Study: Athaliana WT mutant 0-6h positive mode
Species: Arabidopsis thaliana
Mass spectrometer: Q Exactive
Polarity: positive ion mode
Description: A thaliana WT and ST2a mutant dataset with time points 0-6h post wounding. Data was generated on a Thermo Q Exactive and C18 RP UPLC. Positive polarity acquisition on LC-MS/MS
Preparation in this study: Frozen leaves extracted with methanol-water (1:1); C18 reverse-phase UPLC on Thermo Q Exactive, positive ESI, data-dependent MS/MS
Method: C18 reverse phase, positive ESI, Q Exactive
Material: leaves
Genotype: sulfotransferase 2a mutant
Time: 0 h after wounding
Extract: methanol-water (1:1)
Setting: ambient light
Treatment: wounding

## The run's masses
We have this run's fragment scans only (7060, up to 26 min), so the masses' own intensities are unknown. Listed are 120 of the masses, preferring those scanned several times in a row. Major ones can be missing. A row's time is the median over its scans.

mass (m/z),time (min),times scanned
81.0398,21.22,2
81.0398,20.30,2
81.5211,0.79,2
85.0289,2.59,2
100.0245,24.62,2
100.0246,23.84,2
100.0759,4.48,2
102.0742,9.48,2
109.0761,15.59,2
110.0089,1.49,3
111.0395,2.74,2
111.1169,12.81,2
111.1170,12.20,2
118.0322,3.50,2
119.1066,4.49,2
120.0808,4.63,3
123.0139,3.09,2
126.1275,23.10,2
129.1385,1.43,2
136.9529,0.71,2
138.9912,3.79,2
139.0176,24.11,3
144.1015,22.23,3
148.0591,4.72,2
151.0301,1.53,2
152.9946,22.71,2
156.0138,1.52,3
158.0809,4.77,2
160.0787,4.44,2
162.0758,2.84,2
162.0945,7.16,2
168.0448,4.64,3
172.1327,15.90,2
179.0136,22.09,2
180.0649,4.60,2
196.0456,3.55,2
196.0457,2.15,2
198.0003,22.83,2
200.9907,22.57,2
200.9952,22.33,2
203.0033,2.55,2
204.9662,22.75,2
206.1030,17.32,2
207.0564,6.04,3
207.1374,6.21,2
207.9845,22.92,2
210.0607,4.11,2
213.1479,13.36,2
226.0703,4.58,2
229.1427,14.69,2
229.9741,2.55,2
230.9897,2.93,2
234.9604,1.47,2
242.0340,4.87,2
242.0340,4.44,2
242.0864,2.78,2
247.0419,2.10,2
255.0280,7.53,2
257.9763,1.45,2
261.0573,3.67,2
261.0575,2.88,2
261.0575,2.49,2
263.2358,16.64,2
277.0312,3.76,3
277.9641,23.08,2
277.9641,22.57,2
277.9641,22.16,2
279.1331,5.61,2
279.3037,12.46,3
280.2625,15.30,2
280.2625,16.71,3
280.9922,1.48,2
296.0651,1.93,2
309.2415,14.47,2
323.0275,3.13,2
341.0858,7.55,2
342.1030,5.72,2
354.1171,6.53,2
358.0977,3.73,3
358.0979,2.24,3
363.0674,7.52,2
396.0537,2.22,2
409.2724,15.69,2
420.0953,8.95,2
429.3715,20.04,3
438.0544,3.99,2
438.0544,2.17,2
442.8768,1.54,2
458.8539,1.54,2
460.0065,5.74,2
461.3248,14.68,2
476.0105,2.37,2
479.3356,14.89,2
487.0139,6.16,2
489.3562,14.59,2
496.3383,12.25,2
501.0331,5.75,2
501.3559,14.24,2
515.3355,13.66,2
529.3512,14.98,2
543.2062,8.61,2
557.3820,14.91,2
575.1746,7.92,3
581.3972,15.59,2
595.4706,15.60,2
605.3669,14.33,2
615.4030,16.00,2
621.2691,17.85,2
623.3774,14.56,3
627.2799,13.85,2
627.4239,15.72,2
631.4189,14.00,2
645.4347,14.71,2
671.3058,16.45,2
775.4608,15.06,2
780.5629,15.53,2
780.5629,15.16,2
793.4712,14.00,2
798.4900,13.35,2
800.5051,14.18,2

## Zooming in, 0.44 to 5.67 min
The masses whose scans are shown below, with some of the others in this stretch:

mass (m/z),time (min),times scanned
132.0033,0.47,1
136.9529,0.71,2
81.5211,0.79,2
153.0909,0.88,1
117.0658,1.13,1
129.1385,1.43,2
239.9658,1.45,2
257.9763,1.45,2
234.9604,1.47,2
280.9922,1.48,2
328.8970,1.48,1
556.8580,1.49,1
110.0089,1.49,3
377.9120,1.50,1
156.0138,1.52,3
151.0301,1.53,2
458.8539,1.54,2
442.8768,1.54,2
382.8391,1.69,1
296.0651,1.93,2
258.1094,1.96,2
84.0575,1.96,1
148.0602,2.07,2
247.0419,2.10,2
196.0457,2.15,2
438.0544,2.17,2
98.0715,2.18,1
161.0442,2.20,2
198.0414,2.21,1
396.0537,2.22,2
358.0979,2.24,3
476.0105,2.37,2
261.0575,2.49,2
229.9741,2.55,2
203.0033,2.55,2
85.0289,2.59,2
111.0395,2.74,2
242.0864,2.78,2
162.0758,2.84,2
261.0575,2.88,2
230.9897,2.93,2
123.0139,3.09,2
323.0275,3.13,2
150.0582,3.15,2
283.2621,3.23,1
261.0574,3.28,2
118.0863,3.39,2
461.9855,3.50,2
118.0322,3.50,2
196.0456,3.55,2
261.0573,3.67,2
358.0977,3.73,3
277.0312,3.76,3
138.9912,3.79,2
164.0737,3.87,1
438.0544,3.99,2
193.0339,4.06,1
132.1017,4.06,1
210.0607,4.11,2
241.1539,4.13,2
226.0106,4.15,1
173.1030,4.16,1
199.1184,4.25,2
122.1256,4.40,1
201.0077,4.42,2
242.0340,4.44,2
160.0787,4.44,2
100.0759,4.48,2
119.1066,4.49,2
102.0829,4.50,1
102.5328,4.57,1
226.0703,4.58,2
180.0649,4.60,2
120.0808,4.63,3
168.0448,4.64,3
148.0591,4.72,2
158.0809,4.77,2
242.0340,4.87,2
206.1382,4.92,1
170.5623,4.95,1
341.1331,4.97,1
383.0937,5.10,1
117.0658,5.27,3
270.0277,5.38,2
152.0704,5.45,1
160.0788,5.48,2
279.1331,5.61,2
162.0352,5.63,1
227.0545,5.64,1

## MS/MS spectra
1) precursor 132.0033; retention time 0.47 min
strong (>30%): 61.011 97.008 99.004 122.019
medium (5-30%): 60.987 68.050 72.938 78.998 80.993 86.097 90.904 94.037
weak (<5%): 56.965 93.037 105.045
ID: No formula scored well. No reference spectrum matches.

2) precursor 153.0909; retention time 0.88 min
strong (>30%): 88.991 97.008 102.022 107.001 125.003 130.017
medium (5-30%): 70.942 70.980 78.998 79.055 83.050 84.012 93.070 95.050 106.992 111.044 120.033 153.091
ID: Ion formula probably C9H13O2+. The call may need more than this one scan. Much of the strong signal is not assigned to this ion.

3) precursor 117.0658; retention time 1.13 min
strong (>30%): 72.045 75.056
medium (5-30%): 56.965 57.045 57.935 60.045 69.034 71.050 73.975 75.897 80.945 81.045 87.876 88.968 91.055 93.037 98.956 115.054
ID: Ion formula probably C4H9N2O2+. Another ion of the same compound would help confirm this.
Annotated peaks:
57.045: C2H5N2+ (loss of C2H4O2)
60.045: C2H6NO+ (loss of C2H3NO)
72.045: C3H6NO+ (loss of CH3NO)
75.056: C2H7N2O+ (loss of C2H2O)
81.045: C4H5N2+ (loss of 2 H2O)

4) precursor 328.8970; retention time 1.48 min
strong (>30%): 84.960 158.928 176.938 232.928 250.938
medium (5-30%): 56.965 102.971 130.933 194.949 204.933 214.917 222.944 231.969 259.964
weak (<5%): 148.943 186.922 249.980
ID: Likely inorganic or metal-containing ion.

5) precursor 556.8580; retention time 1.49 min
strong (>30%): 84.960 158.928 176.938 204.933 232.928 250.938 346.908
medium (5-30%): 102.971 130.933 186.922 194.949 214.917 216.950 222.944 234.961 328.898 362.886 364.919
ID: Likely inorganic or metal-containing ion.

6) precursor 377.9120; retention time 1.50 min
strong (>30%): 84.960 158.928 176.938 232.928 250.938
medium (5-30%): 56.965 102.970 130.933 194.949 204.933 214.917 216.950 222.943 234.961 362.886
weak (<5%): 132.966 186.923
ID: Likely inorganic or metal-containing ion.

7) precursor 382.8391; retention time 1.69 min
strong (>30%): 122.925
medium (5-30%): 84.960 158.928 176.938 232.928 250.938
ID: Likely inorganic or metal-containing ion.

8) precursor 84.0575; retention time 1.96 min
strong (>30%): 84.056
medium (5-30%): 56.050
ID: Ion C3H6N3+, likely [M+H]+ of C3H5N3; structure open.

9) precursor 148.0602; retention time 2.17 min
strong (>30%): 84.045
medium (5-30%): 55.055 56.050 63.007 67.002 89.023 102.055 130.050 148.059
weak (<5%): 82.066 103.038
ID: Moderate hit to glutamic acid, C(CC(N)C(=O)O)C(=O)O; C5H9NO4 as [M+H]+. The formula is firmer than the structure. Class: Carboxylic acids and derivatives.
Annotated peaks:
56.050: C3H6N+ (loss of C2H4O4)
84.045: C4H6NO+ (loss of CH2O2 + H2O)
102.055: C4H8NO2+ (loss of CH2O2)
130.050: C5H8NO3+ (loss of H2O)
148.059: C5H10NO4+ (precursor)

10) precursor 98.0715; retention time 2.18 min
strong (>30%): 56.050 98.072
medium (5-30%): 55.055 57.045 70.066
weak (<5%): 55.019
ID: Ion C4H8N3+, likely [M+H]+ of C4H7N3; structure open.
Annotated peaks:
56.050: C3H6N+ (loss of CH2N2)
57.045: C2H5N2+ (loss of C2H3N)
98.072: C4H8N3+ (precursor)

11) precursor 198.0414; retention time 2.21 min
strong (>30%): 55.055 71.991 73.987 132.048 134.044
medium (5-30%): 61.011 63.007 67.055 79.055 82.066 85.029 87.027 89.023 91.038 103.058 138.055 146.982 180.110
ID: Small ions: 85.029 C4H5O2+, 82.066 C5H8N+, 79.055 C6H7+, 67.055 C5H7+, 55.055 C4H7+. No formula scored well. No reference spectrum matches.

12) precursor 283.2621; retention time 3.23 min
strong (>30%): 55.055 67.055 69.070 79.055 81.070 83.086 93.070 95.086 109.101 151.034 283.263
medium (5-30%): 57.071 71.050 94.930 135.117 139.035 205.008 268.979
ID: Ion C18H35O2+, likely [M+H]+ of C18H34O2; structure open.
Annotated peaks:
55.055: C4H7+
57.071: C4H9+
67.055: C5H7+
69.070: C5H9+
71.050: C4H7O+
79.055: C6H7+
81.070: C6H9+
83.086: C6H11+
93.070: C7H9+
95.086: C7H11+ (loss of C11H24O2)
109.101: C8H13+ (loss of C10H22O2)
135.117: C10H15+
283.263: C18H35O2+ (precursor)

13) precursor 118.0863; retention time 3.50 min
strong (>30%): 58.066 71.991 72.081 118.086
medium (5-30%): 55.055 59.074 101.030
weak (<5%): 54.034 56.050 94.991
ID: Composition C5H12NO2+; not identified further.
Annotated peaks:
54.034: C3H4N+
55.055: C4H7+ (loss of CH5NO2)
56.050: C3H6N+ (loss of C2H6O2)
58.066: C3H8N+ (loss of C2H4O2)
72.081: C4H10N+ (loss of CH2O2)
118.086: C5H12NO2+ (precursor)

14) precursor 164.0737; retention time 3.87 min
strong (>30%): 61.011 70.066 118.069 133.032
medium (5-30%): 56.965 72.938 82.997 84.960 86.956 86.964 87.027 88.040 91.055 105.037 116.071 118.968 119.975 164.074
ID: Composition C6H14NO2S+; not identified further. Class: Carboxylic acids and derivatives.
Annotated peaks:
61.011: C2H5S+ (loss of C4H9NO2)
70.066: C4H8N+ (loss of C2H6O2S)
87.027: C4H7S+ (loss of C2H7NO2)
88.040: C3H6NO2+ (loss of C3H8S)
105.037: C4H9OS+ (loss of C2H5NO)
116.071: C5H10NO2+ (loss of CH4S)
118.069: C5H12NS+ (loss of CH2O2)
133.032: C5H9O2S+ (loss of CH5N)
164.074: C6H14NO2S+ (precursor)

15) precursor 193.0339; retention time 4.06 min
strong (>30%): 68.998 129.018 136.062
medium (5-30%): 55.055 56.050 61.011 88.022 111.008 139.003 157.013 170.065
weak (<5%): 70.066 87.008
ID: Composition C6H9O7+; not identified further. Much of the strong signal is not assigned to this ion.

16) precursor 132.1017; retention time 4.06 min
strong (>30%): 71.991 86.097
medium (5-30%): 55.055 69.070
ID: Ion C6H14NO2+, likely [M+H]+ of C6H13NO2; structure open. Class: Carboxylic acids and derivatives.
Annotated peaks:
55.055: C4H7+ (loss of C2H7NO2)
69.070: C5H9+ (loss of CH5NO2)
86.097: C5H12N+ (loss of CH2O2)
Structure candidates for C6H13NO2 [M+H]+, most likely first:
Leucine, CC(C)CC(N)C(=O)O, p=0.31
Isoleucine, CCC(C)C(N)C(=O)O, p=0.08
something else, p=0.61

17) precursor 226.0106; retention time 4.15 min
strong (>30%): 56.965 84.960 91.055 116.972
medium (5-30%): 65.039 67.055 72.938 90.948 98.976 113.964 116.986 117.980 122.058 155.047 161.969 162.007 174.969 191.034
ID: Composition C7H9KNO5+; not identified further. Another ion of the same compound would help confirm this. Much of the strong signal is not assigned to this ion.

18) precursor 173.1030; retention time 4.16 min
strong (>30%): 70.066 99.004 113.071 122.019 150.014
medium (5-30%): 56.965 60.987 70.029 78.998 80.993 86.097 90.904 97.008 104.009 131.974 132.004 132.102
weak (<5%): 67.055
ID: Ion C6H13N4O2+, likely [M+H]+ of C6H12N4O2; structure open. Much of the strong signal is not assigned to this ion.

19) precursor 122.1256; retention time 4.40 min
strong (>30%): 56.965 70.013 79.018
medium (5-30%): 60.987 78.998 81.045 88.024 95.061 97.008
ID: No formula scored well. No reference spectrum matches.

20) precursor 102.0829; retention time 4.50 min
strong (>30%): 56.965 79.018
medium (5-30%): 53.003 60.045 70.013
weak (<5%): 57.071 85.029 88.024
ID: No formula scored well. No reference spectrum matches.

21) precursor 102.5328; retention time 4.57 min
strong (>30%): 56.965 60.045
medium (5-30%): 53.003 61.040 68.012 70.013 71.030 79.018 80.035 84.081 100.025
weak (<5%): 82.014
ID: No formula scored well. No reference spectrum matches.

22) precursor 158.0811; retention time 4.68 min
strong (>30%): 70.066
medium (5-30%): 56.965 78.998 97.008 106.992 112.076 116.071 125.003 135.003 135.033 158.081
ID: [M+H]+ of C7H11NO3, probably N-acetylproline, CC(=O)N1CCCC1C(=O)O. Class: Carboxylic acids and derivatives.
Annotated peaks:
70.066: C4H8N+ pyrrolinium (proline/pyrrolidine immonium)
112.076: C6H10NO+ (loss of CH2O2)
116.071: C5H10NO2+ (loss of C2H2O)
158.081: C7H12NO3+ (precursor)
Structure candidates for C7H11NO3 [M+H]+, most likely first:
N-acetylproline, CC(=O)N1CCCC1C(=O)O, p=0.80
2-acetamidopent-4-enoic acid, C=CCC(NC(C)=O)C(=O)O, p=0.03
something else, p=0.17

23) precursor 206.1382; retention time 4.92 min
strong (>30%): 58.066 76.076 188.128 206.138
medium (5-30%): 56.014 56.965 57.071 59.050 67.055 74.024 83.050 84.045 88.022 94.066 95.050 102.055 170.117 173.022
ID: Ion C9H20NO4+, likely [M+H]+ of C9H19NO4; structure open.
Annotated peaks:
56.014: C2H2NO+
57.071: C4H9+ (loss of C5H11NO4)
58.066: C3H8N+ (loss of C6H12O4)
59.050: C3H7O+ (loss of C6H13NO3)
67.055: C5H7+
74.024: C2H4NO2+ (loss of C7H16O2)
76.076: C3H10NO+ (loss of C6H10O3)
83.050: C5H7O+
84.045: C4H6NO+
94.066: C6H8N+
95.050: C6H7O+
102.055: C4H8NO2+ (loss of C5H12O2)
170.117: C9H16NO2+ (loss of 2 H2O)
188.128: C9H18NO3+ (loss of H2O)
206.138: C9H20NO4+ (precursor)
Structure candidates for C9H19NO4 [M+H]+, most likely first:
Dexpanthenol, CC(C)(CO)C(O)C(=O)NCCCO, p=0.26
something else, p=0.74

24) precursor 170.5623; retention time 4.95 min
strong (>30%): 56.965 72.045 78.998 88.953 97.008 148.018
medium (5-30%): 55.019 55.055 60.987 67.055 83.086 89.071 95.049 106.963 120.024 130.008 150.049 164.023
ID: No formula scored well. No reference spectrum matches.

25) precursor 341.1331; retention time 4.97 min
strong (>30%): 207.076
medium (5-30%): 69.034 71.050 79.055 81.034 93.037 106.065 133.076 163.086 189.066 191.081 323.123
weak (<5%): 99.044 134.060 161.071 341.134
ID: Ion C15H21N2O7+, likely [M+H]+ of C15H20N2O7; structure open.
Annotated peaks:
69.034: C4H5O+
71.050: C4H7O+
79.055: C6H7+
81.034: C5H5O+
99.044: C5H7O2+
106.065: C7H8N+
133.076: C8H9N2+
134.060: C8H8NO+
161.071: C9H9N2O+ (loss of C6H12O6)
163.086: C9H11N2O+ (loss of C6H10O6)
189.066: C10H9N2O2+ (loss of C5H12O5)
191.081: C10H11N2O2+ (loss of C5H10O5)
207.076: C10H11N2O3+ (loss of C5H10O4)
341.134: C15H21N2O7+ (precursor)

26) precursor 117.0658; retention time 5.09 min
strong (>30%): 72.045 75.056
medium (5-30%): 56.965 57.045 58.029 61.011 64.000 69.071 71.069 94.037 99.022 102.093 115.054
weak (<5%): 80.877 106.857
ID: Ion C4H9N2O2+, likely [M+H]+ of C4H8N2O2; structure open. This scan alone may not settle the call.
Annotated peaks:
57.045: C2H5N2+ (loss of C2H4O2)
58.029: C2H4NO+ (loss of C2H5NO)
72.045: C3H6NO+ (loss of CH3NO)
75.056: C2H7N2O+ (loss of C2H2O)
Structure candidates for C4H8N2O2 [M+H]+, most likely first:
CC(=O)NNC(C)=O, p=0.32
N-Acetylglycinamide, CC(=O)NCC(N)=O, p=0.15
something else, p=0.53

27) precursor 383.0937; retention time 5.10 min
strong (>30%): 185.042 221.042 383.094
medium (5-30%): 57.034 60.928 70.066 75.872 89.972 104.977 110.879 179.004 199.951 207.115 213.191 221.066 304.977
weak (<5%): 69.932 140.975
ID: Losses from the precursor: C6H10O5 to 221.042. Small ions: 70.066 C4H8N+, 57.034 C3H5O+. No formula scored well. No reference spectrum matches.

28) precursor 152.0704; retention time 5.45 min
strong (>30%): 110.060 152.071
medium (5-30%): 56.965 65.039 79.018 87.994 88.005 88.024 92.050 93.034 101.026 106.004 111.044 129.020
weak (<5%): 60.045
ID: Ion C8H10NO2+, likely [M+H]+ of C8H9NO2; structure open.
Annotated peaks:
60.045: C2H6NO+ (loss of C6H4O)
65.039: C5H5+ (loss of C3H5NO2)
79.018: C5H3O+ (loss of C3H7NO)
92.050: C6H6N+ (loss of C2H4O2)
93.034: C6H5O+ (loss of C2H5NO)
110.060: C6H8NO+ (loss of C2H2O)
111.044: C6H7O2+ (loss of C2H3N)
152.071: C8H10NO2+ (precursor)
Structure candidates for C8H9NO2 [M+H]+, most likely first:
Acetaminophen, CC(=O)Nc1ccc(O)cc1, p=0.24
something else, p=0.76

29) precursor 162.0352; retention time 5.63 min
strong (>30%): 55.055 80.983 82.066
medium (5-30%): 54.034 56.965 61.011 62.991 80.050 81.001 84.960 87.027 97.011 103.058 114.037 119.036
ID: Small ions: 54.034 C3H4N+. No formula scored well. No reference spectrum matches.

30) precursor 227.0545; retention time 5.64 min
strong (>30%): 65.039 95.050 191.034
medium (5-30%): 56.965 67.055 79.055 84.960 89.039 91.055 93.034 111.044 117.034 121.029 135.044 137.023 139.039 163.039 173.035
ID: [M+H]+ of C10H10O6; a weak lead is Chorismic acid, C=C(OC1C=C(C(=O)O)C=CC1O)C(=O)O or something close to it.
Annotated peaks:
65.039: C5H5+ (loss of C5H6O6)
67.055: C5H7+ (loss of C5H4O6)
79.055: C6H7+ (loss of C4H4O6)
89.039: C7H5+ (loss of C3H6O6)
91.055: C7H7+ (loss of C3H4O6)
93.034: C6H5O+ (loss of C4H6O5)
95.050: C6H7O+ (loss of C4H4O5)
111.044: C6H7O2+ (loss of C4H4O4)
117.034: C8H5O+ (loss of C2H6O5)
121.029: C7H5O2+ (loss of C3H6O4)
135.044: C8H7O2+ (loss of C2H4O4)
137.023: C7H5O3+ (loss of C3H6O3)
139.039: C7H7O3+ (loss of C3H4O3)
163.039: C9H7O3+ (loss of CH2O2 + H2O)
191.034: C10H7O4+ (loss of 2 H2O)
Structure candidates for C10H10O6 [M+H]+, most likely first:
Chorismic acid, C=C(OC1C=C(C(=O)O)C=CC1O)C(=O)O, p=0.11
Isochorismate, C=C(OC1C=CC=C(C(=O)O)C1O)C(=O)O, p=0.06
something else, p=0.83

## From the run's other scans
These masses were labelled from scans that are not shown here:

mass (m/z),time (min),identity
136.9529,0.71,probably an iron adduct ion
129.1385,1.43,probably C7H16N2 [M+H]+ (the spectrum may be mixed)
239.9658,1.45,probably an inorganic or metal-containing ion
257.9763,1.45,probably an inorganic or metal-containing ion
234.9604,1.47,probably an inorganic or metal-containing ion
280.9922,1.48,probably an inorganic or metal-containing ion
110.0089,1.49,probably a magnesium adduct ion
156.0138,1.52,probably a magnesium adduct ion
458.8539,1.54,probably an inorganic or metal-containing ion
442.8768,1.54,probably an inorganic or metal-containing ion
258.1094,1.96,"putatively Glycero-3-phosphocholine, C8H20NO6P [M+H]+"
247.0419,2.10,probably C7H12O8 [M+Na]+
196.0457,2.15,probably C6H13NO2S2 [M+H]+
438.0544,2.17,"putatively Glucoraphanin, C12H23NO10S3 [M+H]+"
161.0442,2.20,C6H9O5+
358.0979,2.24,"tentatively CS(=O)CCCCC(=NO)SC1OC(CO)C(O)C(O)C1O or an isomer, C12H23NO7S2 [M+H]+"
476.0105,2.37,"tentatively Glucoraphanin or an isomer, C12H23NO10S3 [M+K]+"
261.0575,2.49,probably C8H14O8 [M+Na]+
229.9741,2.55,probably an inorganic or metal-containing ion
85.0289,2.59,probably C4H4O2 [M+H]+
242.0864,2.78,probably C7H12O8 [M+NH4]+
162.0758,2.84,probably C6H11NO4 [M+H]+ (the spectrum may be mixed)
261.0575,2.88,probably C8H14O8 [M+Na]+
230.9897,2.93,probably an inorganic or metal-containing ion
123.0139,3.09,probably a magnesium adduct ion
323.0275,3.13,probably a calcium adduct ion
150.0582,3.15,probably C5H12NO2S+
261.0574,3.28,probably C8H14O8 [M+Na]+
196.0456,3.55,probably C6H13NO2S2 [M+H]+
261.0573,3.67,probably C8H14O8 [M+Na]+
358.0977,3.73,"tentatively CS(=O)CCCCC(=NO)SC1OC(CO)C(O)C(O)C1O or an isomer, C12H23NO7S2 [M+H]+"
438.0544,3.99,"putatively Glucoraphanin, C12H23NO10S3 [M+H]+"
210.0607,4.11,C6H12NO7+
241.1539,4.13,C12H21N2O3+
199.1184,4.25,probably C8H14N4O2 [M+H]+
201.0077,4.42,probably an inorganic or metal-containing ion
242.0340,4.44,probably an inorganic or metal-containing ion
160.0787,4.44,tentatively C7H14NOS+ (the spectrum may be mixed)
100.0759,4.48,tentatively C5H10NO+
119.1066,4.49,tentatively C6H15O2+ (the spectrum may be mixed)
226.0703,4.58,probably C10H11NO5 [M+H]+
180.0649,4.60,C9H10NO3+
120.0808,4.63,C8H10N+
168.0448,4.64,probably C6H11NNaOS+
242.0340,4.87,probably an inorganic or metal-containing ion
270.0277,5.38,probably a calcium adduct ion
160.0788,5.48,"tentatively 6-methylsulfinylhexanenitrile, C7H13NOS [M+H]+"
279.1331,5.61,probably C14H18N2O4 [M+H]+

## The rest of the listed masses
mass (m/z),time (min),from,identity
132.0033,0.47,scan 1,unassigned
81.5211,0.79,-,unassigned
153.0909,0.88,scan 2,tentatively C9H13O2+ (the spectrum may be mixed)
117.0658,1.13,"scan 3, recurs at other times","tentatively C4H9N2O2+ (perhaps background, or a peak's tail)"
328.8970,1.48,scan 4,probably an inorganic or metal-containing ion
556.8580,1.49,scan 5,probably an inorganic or metal-containing ion
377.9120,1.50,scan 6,probably an inorganic or metal-containing ion
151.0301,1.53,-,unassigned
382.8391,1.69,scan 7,probably an inorganic or metal-containing ion
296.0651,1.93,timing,probably [M+K]+ of the molecule that gives 258.1094 (putatively Glycero-3-phosphocholine)
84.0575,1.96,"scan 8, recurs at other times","probably C3H5N3 [M+H]+ (perhaps background, or a peak's tail)"
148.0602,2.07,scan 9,"tentatively glutamic acid or an isomer, C5H9NO4 [M+H]+"
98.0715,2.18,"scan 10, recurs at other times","probably C4H7N3 [M+H]+ (perhaps background, or a peak's tail)"
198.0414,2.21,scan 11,unassigned
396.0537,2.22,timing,probably [M+K]+ of the molecule that gives 358.0979 (tentatively CS(=O)CCCCC(=NO)SC1OC(CO)C(O)C(O)C1O or an isomer)
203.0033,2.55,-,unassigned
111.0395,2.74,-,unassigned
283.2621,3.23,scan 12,probably C18H34O2 [M+H]+
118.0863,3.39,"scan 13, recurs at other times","C5H12NO2+ (perhaps background, or a peak's tail)"
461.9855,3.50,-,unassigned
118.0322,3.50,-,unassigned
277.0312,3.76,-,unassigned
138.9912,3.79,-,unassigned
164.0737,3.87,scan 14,C6H14NO2S+
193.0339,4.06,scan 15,probably C6H9O7+ (the spectrum may be mixed)
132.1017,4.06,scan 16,probably C6H13NO2 [M+H]+
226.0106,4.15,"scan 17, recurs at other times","probably C7H9KNO5+ (the spectrum may be mixed) (perhaps background, or a peak's tail)"
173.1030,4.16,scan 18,probably C6H12N4O2 [M+H]+ (the spectrum may be mixed)
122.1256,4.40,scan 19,unassigned
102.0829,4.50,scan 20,unassigned
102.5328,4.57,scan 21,unassigned
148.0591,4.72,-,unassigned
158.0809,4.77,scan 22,"likely N-acetylproline, C7H11NO3 [M+H]+"
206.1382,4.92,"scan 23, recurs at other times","probably C9H19NO4 [M+H]+ (perhaps background, or a peak's tail)"
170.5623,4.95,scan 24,unassigned
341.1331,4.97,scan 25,probably C15H20N2O7 [M+H]+
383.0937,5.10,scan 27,unassigned
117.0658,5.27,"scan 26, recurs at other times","probably C4H8N2O2 [M+H]+ (perhaps background, or a peak's tail)"
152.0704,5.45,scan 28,probably C8H9NO2 [M+H]+
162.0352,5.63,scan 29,unassigned
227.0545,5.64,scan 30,"tentatively Chorismic acid or an isomer, C10H10O6 [M+H]+"

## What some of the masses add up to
- At 1.96 min, 2 masses probably come from one molecule, putatively Glycero-3-phosphocholine (C8H20NO6P): 258.1094 [M+H]+ and 296.0651 [M+K]+.
- At 2.24 min, 2 masses probably come from one molecule, tentatively CS(=O)CCCCC(=NO)SC1OC(CO)C(O)C(O)C1O or an isomer (C12H23NO7S2): 358.0979 [M+H]+ and 396.0537 [M+K]+.